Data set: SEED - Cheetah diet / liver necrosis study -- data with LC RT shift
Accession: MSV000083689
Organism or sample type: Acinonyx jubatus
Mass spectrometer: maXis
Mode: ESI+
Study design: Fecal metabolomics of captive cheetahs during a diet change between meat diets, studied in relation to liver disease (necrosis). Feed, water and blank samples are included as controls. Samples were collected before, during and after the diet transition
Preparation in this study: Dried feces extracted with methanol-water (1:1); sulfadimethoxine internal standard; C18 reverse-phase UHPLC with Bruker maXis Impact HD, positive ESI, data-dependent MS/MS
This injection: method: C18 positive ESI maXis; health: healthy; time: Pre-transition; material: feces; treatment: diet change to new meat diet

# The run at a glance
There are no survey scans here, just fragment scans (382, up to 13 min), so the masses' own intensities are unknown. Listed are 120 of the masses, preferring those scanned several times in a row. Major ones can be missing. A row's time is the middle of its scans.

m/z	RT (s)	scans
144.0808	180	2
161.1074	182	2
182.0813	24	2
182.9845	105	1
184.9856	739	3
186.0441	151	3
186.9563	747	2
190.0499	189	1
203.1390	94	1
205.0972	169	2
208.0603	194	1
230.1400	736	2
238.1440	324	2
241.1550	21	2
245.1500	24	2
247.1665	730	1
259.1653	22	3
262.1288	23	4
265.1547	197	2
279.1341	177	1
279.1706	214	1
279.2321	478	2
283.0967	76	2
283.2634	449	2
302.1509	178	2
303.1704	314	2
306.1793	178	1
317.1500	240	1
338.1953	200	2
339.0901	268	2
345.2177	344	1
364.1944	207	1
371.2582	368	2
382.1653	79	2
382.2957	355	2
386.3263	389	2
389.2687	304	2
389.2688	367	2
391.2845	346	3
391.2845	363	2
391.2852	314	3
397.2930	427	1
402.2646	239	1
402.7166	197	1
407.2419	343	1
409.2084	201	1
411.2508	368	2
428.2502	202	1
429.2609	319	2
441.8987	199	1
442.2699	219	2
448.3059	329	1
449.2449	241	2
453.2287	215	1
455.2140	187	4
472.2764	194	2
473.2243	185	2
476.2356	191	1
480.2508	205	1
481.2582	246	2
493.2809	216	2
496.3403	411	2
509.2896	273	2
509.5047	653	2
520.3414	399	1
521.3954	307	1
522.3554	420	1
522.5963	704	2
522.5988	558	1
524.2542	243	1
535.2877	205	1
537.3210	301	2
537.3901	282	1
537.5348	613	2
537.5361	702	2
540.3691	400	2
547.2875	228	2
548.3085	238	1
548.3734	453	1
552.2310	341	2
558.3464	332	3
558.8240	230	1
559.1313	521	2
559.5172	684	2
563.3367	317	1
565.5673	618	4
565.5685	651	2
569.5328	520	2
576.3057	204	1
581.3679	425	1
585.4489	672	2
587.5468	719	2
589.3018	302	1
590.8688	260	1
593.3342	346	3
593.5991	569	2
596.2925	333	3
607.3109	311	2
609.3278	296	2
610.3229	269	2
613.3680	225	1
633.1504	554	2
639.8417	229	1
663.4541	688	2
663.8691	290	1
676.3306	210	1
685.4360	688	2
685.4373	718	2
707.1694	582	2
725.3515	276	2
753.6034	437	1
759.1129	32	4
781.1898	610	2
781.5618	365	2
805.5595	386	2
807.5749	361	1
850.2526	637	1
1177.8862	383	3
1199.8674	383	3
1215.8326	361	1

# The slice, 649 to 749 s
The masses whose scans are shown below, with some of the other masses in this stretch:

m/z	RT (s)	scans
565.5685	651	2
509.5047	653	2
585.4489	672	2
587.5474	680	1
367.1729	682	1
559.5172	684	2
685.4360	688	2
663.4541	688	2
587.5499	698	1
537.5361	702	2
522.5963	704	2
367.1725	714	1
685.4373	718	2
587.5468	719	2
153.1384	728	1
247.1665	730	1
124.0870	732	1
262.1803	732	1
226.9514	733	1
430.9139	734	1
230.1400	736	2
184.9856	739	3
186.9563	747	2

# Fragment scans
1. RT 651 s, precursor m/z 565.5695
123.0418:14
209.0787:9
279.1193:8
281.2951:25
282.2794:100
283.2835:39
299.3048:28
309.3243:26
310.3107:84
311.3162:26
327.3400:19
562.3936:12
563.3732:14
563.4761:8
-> [M+H]+ of C36H72N2O2; probably N-[2-(hexadecanoylamino)ethyl]octadecanamide, CCCCCCCCCCCCCCCCCC(=O)NCCNC(=O)CCCCCCCCCCCCCCC or a near isomer. Likely class: Fatty Acyls. This scan alone may not settle the call.
Peaks: 310.3107: C20H40NO+; 282.2794: C18H36NO+; 281.2951: C18H37N2+

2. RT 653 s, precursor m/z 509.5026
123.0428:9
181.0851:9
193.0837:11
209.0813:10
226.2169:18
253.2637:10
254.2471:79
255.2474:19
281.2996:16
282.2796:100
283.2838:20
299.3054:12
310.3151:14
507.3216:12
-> Best ion formula, uncertain: C32H65N2O2+. This scan alone may not settle the call.
Peaks: 299.3054: C18H39N2O+; 282.2796: C18H36NO+; 254.2471: C16H32NO+; 253.2637: C16H33N2+; 226.2169: C14H28NO+
Ranked candidates for C32H64N2O2 [M+H]+: N-[2-(tetradecanoylamino)ethyl]hexadecanamide, CCCCCCCCCCCCCCCC(=O)NCCNC(=O)CCCCCCCCCCCCC, p=0.41; not listed, p=0.59

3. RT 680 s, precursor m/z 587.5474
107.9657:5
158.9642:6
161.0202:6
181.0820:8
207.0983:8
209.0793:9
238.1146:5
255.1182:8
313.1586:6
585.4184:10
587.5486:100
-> The ion is C36H72N2NaO2+. Another ion of the same compound would help confirm this.

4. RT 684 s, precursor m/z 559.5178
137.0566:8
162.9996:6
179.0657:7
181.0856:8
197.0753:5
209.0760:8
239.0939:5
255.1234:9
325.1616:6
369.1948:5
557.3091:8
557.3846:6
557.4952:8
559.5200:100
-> Best ion formula, uncertain: C34H68N2NaO2+. Another ion of the same compound would help confirm this.

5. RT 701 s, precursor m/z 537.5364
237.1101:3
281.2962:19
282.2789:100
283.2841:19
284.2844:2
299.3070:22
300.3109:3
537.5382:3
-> Tentatively N-[2-(hexadecanoylamino)ethyl]hexadecanamide, CCCCCCCCCCCCCCCC(=O)NCCNC(=O)CCCCCCCCCCCCCCC or a related isomer (C34H68N2O2, [M+H]+). Likely class: Fatty Acyls. This scan alone may not settle the call.
Peaks: 537.5382: precursor; 299.3070: C18H39N2O+; 282.2789: C18H36NO+; 281.2962: C18H37N2+

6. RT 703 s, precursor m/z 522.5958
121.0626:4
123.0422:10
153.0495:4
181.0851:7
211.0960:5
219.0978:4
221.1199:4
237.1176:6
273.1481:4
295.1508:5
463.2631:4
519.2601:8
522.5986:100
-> Best ion formula, uncertain: C36H76N+. This scan alone may not settle the call.

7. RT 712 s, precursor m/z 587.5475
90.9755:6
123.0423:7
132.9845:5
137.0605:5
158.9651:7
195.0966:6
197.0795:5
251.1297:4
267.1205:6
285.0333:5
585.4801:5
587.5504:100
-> Best ion formula, uncertain: C36H72N2NaO2+. Another ion of the same compound would help confirm this.

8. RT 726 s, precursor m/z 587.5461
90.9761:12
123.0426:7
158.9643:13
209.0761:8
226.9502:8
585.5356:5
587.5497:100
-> Reads as inorganic or metal-containing ion.

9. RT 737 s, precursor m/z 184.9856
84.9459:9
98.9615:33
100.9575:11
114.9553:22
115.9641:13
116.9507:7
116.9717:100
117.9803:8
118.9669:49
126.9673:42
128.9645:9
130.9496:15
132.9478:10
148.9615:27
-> Reads as inorganic or metal-containing ion.

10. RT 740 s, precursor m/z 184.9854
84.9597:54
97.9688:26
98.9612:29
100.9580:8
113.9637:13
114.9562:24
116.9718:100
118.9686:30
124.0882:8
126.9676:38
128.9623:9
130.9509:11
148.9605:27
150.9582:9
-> Reads as inorganic or metal-containing ion.

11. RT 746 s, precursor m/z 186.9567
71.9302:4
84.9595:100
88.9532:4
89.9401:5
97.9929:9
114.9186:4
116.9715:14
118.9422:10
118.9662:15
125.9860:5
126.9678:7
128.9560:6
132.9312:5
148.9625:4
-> Reads as inorganic or metal-containing ion.

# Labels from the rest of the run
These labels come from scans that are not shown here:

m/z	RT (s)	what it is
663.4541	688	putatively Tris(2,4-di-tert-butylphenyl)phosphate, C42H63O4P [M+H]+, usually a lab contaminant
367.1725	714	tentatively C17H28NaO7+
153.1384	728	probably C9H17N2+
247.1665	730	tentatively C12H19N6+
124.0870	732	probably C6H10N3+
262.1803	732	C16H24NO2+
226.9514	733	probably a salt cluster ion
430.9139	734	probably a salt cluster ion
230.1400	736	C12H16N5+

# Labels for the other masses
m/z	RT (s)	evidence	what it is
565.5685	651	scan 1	likely N-[2-(hexadecanoylamino)ethyl]octadecanamide or an isomer, C36H72N2O2 [M+H]+, usually a lab contaminant
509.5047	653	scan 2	tentatively C32H65N2O2+
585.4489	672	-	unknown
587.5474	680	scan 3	probably C36H72N2NaO2+
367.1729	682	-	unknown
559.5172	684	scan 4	tentatively C34H68N2NaO2+
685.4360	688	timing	probably [M+Na]+ of the molecule that gives 663.4541 (putatively Tris(2,4-di-tert-butylphenyl)phosphate), usually a lab contaminant
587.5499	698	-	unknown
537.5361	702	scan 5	tentatively N-[2-(hexadecanoylamino)ethyl]hexadecanamide or an isomer, C34H68N2O2 [M+H]+, usually a lab contaminant
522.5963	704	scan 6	tentatively C36H76N+
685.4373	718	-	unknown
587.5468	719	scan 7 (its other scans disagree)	tentatively C36H72N2NaO2+
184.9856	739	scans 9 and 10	probably an inorganic or metal-containing ion
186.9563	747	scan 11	probably an inorganic or metal-containing ion

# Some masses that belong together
- At 688 s, 2 masses probably come from one molecule, putatively Tris(2,4-di-tert-butylphenyl)phosphate (C42H63O4P), usually a lab contaminant: 663.4541 [M+H]+ and 685.4360 [M+Na]+.